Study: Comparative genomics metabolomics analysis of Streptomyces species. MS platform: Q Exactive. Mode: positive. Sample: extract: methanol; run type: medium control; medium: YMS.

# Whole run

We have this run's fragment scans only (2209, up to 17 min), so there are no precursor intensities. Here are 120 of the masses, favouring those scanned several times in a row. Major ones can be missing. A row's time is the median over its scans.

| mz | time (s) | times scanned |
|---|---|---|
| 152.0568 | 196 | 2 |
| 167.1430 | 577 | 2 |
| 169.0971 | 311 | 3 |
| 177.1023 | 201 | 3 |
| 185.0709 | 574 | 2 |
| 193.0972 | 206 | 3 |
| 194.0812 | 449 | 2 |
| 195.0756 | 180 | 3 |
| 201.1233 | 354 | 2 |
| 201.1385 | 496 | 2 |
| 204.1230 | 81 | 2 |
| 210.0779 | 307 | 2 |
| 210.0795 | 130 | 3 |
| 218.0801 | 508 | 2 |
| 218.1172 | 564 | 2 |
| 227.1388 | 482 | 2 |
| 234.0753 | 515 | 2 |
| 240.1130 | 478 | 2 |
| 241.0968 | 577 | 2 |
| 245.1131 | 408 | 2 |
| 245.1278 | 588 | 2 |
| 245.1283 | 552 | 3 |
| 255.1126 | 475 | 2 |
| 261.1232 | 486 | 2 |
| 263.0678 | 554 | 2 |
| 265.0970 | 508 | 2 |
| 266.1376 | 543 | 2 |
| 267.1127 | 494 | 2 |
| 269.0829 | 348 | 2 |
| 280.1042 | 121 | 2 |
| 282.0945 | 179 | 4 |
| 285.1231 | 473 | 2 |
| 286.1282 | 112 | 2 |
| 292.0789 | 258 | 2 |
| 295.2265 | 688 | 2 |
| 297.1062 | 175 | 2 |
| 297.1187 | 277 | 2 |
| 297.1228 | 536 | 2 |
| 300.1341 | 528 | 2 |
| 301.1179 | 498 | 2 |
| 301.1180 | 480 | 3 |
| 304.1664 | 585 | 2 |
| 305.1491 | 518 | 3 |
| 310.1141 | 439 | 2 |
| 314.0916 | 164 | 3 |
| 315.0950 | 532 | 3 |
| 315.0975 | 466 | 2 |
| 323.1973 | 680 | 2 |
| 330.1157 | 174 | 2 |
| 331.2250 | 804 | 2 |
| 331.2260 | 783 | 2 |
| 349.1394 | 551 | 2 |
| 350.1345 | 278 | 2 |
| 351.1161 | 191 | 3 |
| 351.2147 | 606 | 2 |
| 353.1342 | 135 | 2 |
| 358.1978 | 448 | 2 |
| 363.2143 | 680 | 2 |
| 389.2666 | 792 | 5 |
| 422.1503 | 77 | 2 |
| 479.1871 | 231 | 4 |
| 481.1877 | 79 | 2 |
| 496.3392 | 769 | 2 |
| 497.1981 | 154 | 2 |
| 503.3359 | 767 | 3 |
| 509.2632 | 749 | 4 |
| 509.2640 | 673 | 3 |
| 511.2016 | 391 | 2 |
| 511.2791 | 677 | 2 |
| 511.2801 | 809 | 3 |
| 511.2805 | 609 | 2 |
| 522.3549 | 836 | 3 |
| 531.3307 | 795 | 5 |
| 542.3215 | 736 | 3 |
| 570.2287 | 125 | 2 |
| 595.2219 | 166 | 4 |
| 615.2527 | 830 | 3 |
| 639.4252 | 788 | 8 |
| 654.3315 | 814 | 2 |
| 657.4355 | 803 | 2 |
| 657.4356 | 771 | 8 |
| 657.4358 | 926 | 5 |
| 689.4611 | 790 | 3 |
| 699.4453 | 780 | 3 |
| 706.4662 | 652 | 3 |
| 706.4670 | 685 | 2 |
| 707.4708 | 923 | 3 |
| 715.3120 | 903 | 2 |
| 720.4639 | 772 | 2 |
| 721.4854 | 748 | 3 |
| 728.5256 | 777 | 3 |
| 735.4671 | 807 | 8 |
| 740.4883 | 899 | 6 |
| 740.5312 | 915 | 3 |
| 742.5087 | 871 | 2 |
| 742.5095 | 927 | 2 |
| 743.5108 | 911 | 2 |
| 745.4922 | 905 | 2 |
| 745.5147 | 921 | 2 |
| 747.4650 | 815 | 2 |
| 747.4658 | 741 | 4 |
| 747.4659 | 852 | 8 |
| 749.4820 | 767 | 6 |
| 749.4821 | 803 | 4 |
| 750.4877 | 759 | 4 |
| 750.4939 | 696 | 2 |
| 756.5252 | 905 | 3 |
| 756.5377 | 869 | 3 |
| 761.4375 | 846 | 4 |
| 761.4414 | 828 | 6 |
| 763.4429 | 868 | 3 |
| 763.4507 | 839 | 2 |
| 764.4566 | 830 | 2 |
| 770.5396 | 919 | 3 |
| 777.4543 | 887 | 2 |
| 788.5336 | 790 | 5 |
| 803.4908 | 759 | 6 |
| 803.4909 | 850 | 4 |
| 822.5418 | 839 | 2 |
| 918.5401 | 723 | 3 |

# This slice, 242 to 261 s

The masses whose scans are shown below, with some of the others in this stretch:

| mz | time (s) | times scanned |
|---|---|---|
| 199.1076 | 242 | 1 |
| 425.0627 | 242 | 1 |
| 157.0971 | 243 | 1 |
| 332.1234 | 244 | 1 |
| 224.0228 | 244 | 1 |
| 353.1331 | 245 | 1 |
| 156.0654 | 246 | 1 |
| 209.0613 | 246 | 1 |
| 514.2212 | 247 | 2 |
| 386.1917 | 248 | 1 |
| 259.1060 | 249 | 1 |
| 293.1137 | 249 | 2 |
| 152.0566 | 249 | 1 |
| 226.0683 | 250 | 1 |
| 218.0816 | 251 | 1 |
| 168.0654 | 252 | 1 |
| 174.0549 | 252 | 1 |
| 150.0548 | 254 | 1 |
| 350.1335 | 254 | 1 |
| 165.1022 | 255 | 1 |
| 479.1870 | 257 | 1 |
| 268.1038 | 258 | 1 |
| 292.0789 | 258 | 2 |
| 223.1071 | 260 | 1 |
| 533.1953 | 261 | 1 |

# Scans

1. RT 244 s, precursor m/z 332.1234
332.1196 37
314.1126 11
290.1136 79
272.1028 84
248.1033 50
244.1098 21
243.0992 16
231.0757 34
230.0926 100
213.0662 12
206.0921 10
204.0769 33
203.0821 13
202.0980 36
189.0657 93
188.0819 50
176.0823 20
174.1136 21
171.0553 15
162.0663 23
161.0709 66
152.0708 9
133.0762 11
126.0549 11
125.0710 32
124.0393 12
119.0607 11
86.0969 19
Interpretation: Losses from the precursor: H2O to 314.1126, C2H2O to 290.1136, C2H4O2 to 272.1028, C5H7NO3 to 203.0821. Candidate ion formulas, none certain: C16H18N3O5+, score 0.73. Top candidate: [M+H]+ of C16H17N3O5. Assuming C16H18N3O5+: fragment formulas: 290.1136 C14H16N3O4+, 272.1028 C14H14N3O3+, 248.1033 C12H14N3O3+, 230.0926 C12H12N3O2+, 213.0662 C12H9N2O2+, 206.0921 C10H12N3O2+, 204.0769 C10H10N3O2+, 203.0821 C11H11N2O2+, 202.0980 C11H12N3O+, 189.0657 C10H9N2O2+, 188.0819 C10H10N3O+, 176.0823 C9H10N3O+, 171.0553 C10H7N2O+, 162.0663 C8H8N3O+, 161.0709 C9H9N2O+, 152.0708 C8H10NO2+, 133.0762 C8H9N2+, 126.0549 C6H8NO2+, 125.0710 C6H9N2O+, 124.0393 C6H6NO2+, 119.0607 C7H7N2+, 86.0969 C5H12N+.

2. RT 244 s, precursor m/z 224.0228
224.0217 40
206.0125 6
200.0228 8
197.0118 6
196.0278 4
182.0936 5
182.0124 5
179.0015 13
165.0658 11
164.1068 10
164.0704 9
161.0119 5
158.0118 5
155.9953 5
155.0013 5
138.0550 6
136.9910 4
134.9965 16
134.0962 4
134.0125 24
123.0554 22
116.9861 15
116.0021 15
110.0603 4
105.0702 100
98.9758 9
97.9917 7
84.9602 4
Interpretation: Losses from the precursor: CH3NO to 179.0015. Small ions: 123.0554 C6H7N2O+.

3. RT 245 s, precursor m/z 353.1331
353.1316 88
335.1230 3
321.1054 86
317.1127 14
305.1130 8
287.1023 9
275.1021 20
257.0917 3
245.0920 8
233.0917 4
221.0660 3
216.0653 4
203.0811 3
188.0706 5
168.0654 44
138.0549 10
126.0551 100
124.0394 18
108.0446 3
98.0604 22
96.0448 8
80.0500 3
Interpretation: Losses from the precursor: 2 H2O to 317.1127. Small ions: 168.0654 C8H10NO3+, 138.0549 C7H8NO2+, 126.0551 C6H8NO2+, 124.0394 C6H6NO2+, 98.0604 C5H8NO+, 96.0448 C5H6NO+.

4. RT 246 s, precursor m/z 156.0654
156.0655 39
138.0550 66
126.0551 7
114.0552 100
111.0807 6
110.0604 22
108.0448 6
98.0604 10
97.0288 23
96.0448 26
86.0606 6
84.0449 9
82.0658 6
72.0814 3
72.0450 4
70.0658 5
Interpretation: The ion is C7H10NO3+.
Peak formulas, by exact mass: 70.0658 C4H8N+ (loss of C3H2O3); 82.0658 C5H8N+ (loss of C2H2O3); 84.0449 C4H6NO+ (loss of C3H4O2); 86.0606 C4H8NO+ (loss of C3H2O2); 96.0448 C5H6NO+ (loss of C2H4O2); 97.0288 C5H5O2+ (loss of C2H5NO); 98.0604 C5H8NO+ (loss of C2H2O2); 108.0448 C6H6NO+ (loss of CH4O2); 110.0604 C6H8NO+ (loss of CH2O2); 114.0552 C5H8NO2+ (loss of C2H2O); 126.0551 C6H8NO2+ (loss of CH2O); 138.0550 C7H8NO2+ (loss of H2O); 156.0655 C7H10NO3+ precursor

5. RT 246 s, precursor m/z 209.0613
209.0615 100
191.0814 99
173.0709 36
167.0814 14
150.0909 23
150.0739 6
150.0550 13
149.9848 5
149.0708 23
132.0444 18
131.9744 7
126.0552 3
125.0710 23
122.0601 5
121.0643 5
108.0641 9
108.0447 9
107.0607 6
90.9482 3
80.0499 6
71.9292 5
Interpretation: Small ions: 149.0708 C8H9N2O+.

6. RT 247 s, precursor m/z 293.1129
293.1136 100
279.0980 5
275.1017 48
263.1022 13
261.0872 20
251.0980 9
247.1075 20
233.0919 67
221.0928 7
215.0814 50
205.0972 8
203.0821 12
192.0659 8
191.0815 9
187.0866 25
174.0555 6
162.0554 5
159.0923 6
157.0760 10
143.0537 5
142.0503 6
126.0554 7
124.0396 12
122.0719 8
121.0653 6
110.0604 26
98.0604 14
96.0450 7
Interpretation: The ion is C14H17N2O5+.
Peak formulas, by exact mass: 96.0450 C5H6NO+; 98.0604 C5H8NO+; 110.0604 C6H8NO+; 121.0653 C8H9O+; 122.0719 C8H10O+•; 124.0396 C6H6NO2+; 126.0554 C6H8NO2+; 142.0503 C6H8NO3+; 157.0760 C10H9N2+; 159.0923 C10H11N2+; 162.0554 C9H8NO2+; 174.0555 C10H8NO2+; 187.0866 C11H11N2O+; 191.0815 C10H11N2O2+; 192.0659 C10H10NO3+; 203.0821 C11H11N2O2+ (loss of C3H6O3); 205.0972 C11H13N2O2+ (loss of C3H4O3); 215.0814 C12H11N2O2+ (loss of C2H6O3); 221.0928 C11H13N2O3+ (loss of C3H4O2); 233.0919 C12H13N2O3+ (loss of C2H4O2); 247.1075 C13H15N2O3+ (loss of CH2O2); 261.0872 C13H13N2O4+ (loss of CH4O); 263.1022 C13H15N2O4+ (loss of CH2O); 279.0980 C13H15N2O5+ (loss of CH2); 293.1136 C14H17N2O5+ precursor

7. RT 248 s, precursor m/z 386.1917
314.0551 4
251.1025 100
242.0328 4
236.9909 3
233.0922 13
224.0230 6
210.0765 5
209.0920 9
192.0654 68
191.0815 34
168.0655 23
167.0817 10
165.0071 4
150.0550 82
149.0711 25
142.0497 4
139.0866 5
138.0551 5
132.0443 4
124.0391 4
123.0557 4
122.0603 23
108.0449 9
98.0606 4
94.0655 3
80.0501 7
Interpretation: Small ions: 168.0655 C8H10NO3+, 167.0817 C8H11N2O2+, 139.0866 C7H11N2O+, 122.0603 C7H8NO+, 108.0449 C6H6NO+. Candidate ion formulas, none certain: C17H28N3O7+, score 0.43.

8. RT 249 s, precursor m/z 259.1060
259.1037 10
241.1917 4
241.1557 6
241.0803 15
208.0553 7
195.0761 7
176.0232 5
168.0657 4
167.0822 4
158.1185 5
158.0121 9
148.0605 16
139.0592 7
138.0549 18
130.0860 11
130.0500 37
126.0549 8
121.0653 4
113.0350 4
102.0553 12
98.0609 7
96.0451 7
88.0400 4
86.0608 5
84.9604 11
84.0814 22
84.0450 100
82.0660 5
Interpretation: Small ions: 138.0549 C7H8NO2+, 130.0860 C6H12NO2+, 130.0500 C5H8NO3+, 126.0549 C6H8NO2+, 102.0553 C4H8NO2+, 84.0814 C5H10N+, 84.0450 C4H6NO+.

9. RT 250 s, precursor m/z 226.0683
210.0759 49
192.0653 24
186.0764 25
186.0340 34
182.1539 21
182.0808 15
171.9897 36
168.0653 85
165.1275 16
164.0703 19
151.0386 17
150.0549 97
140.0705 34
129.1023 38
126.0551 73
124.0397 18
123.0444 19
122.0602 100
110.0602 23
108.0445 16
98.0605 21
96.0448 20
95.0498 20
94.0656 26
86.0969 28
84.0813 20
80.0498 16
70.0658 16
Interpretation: The ion is C8H13NNaO5+. Another ion of the same compound would help confirm this.
Peak formulas, by exact mass: 70.0658 C4H8N+; 80.0498 C5H6N+; 84.0813 C5H10N+; 86.0969 C5H12N+; 94.0656 C6H8N+; 95.0498 C6H7O+; 96.0448 C5H6NO+; 98.0605 C5H8NO+; 108.0445 C6H6NO+; 110.0602 C6H8NO+; 122.0602 C7H8NO+; 123.0444 C7H7O2+; 124.0397 C6H6NO2+; 126.0551 C6H8NO2+; 140.0705 C7H10NO2+ (loss of CH3NaO3); 150.0549 C8H8NO2+; 151.0386 C8H7O3+; 168.0653 C8H10NO3+; 186.0764 C8H12NO4+ (loss of HNaO)

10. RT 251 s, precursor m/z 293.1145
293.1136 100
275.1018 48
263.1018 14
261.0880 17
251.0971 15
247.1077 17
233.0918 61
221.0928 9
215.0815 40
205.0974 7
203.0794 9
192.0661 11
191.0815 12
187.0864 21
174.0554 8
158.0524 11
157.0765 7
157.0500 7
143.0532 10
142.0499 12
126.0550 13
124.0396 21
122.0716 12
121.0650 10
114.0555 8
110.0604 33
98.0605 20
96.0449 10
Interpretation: Losses from the precursor: CH4O to 261.0880. Small ions: 157.0765 C10H9N2+, 157.0500 C7H9O4+, 142.0499 C6H8NO3+, 126.0550 C6H8NO2+, 124.0396 C6H6NO2+, 122.0716 C6H8N3+, 121.0650 C8H9O+, 114.0555 C5H8NO2+, 110.0604 C6H8NO+, 98.0605 C5H8NO+, 96.0449 C5H6NO+.

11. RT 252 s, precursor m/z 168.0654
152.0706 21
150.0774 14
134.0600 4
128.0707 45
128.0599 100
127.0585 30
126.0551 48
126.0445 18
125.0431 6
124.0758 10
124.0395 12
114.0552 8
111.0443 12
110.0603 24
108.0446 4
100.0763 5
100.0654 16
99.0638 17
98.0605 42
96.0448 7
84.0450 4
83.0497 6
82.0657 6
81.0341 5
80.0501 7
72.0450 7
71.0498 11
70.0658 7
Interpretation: The ion is C8H10NO3+.

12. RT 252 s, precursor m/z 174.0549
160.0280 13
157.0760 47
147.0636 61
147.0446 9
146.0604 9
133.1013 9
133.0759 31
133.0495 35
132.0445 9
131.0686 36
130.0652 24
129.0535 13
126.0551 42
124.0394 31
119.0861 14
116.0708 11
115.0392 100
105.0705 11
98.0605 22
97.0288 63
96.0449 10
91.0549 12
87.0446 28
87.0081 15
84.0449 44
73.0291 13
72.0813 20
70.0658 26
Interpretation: Ion formula probably C10H8NO2+. Some main peaks are unassigned, so the spectrum may be mixed.

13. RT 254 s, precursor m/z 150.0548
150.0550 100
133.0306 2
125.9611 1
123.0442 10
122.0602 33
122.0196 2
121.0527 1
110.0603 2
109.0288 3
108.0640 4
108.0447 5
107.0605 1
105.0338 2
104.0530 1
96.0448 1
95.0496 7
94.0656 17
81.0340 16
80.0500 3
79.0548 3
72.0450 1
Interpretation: The ion is C8H8NO2+.
Peak formulas, by exact mass: 79.0548 C6H7+ (loss of C2HNO2); 80.0500 C5H6N+ (loss of C3H2O2); 81.0340 C5H5O+ (loss of C3H3NO); 94.0656 C6H8N+ (loss of C2O2); 95.0496 C6H7O+ (loss of C2HNO); 105.0338 C7H5O+ (loss of CH3NO); 108.0447 C6H6NO+ (loss of C2H2O); 109.0288 C6H5O2+ (loss of C2H3N); 122.0602 C7H8NO+ (loss of CO); 123.0442 C7H7O2+ (loss of HCN); 150.0550 C8H8NO2+ precursor

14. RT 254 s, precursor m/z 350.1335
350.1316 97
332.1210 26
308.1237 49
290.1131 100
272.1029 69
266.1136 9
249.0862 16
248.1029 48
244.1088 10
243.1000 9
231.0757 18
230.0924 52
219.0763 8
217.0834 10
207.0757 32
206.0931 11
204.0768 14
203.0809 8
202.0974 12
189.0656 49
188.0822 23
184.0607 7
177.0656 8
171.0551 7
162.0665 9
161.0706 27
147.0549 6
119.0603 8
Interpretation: Losses from the precursor: C2H2O to 308.1237, C2H4O2 to 290.1131, C6H10O4 to 204.0768, C6H10O5 to 188.0822. Candidate ion formulas, none certain: C12H26NNaO7P+, score 0.58; C16H20N3O6+, score 0.15. Top candidate: [M+Na]+ of C12H26NO7P. Assuming C12H26NNaO7P+: fragment formulas: 308.1237 C10H24NNaO6P+, 290.1131 C10H22NNaO5P+, 272.1029 C10H20NNaO4P+, 266.1136 C8H22NNaO5P+, 249.0862 C8H19NaO5P+, 248.1029 C8H20NNaO4P+, 243.1000 C8H20O6P+, 231.0757 C8H17NaO4P+, 230.0924 C8H18NNaO3P+, 219.0763 C7H17NaO4P+, 207.0757 C6H17NaO4P+, 204.0768 C6H16NNaO3P+, 203.0809 C7H17NaO3P+, 189.0656 C6H15NaO3P+, 184.0607 C8H10NO4+, 177.0656 C5H15NaO3P+.

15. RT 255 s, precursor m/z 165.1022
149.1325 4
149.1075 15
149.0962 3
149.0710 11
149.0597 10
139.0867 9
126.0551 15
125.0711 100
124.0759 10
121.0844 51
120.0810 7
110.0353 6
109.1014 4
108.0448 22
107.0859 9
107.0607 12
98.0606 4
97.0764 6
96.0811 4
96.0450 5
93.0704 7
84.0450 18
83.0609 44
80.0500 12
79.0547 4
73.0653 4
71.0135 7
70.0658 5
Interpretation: The ion is C9H13N2O+.
Peak formulas, by exact mass: 70.0658 C4H8N+ (loss of C5H5NO); 80.0500 C5H6N+ (loss of C4H7NO); 83.0609 C4H7N2+ (loss of C5H6O); 84.0450 C4H6NO+ (loss of C5H7N); 93.0704 C7H9+ (loss of C2H4N2O); 96.0450 C5H6NO+ (loss of C4H7N); 97.0764 C5H9N2+ (loss of C4H4O); 98.0606 C5H8NO+ (loss of C4H5N); 107.0607 C6H7N2+ (loss of C3H6O); 107.0859 C8H11+ (loss of CH2N2O); 108.0448 C6H6NO+ (loss of C3H7N); 120.0810 C8H10N+ (loss of CH3NO); 124.0759 C7H10NO+ (loss of C2H3N); 125.0711 C6H9N2O+ (loss of C3H4); 139.0867 C7H11N2O+ (loss of C2H2); 149.0710 C8H9N2O+ (loss of CH4)

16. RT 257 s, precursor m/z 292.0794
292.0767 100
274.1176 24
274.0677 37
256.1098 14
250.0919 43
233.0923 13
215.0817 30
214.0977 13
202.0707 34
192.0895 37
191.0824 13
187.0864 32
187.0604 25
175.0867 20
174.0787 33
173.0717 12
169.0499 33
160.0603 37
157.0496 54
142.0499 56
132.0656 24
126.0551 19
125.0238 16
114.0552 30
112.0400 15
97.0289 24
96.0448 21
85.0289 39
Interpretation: Small ions: 169.0499 C8H9O4+, 157.0496 C7H9O4+, 142.0499 C6H8NO3+, 132.0656 C5H10NO3+, 126.0551 C6H8NO2+, 125.0238 C6H5O3+, 114.0552 C5H8NO2+, 97.0289 C5H5O2+, 96.0448 C5H6NO+, 85.0289 C4H5O2+. Candidate ion formulas, none certain: C9H19KNO7+, score 0.38.

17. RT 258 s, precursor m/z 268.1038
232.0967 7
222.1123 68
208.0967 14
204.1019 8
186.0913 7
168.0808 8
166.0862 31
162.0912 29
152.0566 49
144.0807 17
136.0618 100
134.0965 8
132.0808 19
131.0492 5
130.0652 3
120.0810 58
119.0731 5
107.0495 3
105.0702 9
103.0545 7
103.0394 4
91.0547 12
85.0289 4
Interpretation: Ion C10H14N5O4+, likely [M+H]+ of C10H13N5O4; structure open.
Peak formulas, by exact mass: 91.0547 C7H7+; 103.0394 C4H7O3+; 120.0810 C8H10N+; 136.0618 C5H6N5+; 152.0566 C5H6N5O+; 208.0967 C9H12N4O2+•

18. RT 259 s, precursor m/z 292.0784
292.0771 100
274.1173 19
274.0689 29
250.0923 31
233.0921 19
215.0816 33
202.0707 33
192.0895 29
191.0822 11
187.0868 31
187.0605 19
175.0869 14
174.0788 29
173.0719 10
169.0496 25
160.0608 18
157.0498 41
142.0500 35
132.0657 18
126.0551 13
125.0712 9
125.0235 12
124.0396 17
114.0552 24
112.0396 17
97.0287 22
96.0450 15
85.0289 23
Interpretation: Losses from the precursor: H2O to 274.0689. Small ions: 169.0496 C8H9O4+, 160.0608 C6H10NO4+, 157.0498 C7H9O4+, 142.0500 C6H8NO3+, 132.0657 C5H10NO3+, 126.0551 C6H8NO2+, 125.0235 C6H5O3+, 124.0396 C6H6NO2+, 114.0552 C5H8NO2+, 112.0396 C5H6NO2+, 97.0287 C5H5O2+, 85.0289 C4H5O2+.

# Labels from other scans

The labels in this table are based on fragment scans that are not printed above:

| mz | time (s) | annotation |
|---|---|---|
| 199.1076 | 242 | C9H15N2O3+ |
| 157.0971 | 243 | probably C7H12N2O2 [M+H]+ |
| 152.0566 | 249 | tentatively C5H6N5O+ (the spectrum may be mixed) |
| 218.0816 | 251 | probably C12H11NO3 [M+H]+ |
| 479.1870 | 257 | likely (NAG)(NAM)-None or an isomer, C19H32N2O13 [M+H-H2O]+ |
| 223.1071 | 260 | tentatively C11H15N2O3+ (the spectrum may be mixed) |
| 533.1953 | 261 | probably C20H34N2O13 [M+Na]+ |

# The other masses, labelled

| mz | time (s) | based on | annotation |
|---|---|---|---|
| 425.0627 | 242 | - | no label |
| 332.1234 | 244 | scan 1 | no label |
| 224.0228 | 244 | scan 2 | no label |
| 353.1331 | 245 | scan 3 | no label |
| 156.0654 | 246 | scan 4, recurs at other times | C7H10NO3+ (perhaps background, or a peak's tail) |
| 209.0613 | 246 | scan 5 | no label |
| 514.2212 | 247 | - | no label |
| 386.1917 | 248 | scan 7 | no label |
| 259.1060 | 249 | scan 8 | no label |
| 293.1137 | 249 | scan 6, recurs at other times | C14H17N2O5+ (perhaps background, or a peak's tail) |
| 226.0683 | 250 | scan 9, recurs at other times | probably C8H13NNaO5+ (perhaps background, or a peak's tail) |
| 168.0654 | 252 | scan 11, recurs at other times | probably C8H10NO3+ (perhaps background, or a peak's tail) |
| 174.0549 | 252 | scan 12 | tentatively C10H8NO2+ (the spectrum may be mixed) |
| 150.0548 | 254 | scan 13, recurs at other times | C8H8NO2+ (perhaps background, or a peak's tail) |
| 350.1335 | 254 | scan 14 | no label |
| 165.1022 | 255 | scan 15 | C9H13N2O+ |
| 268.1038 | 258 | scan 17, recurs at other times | probably C10H13N5O4 [M+H]+ (perhaps background, or a peak's tail) |
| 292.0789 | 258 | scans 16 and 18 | no label |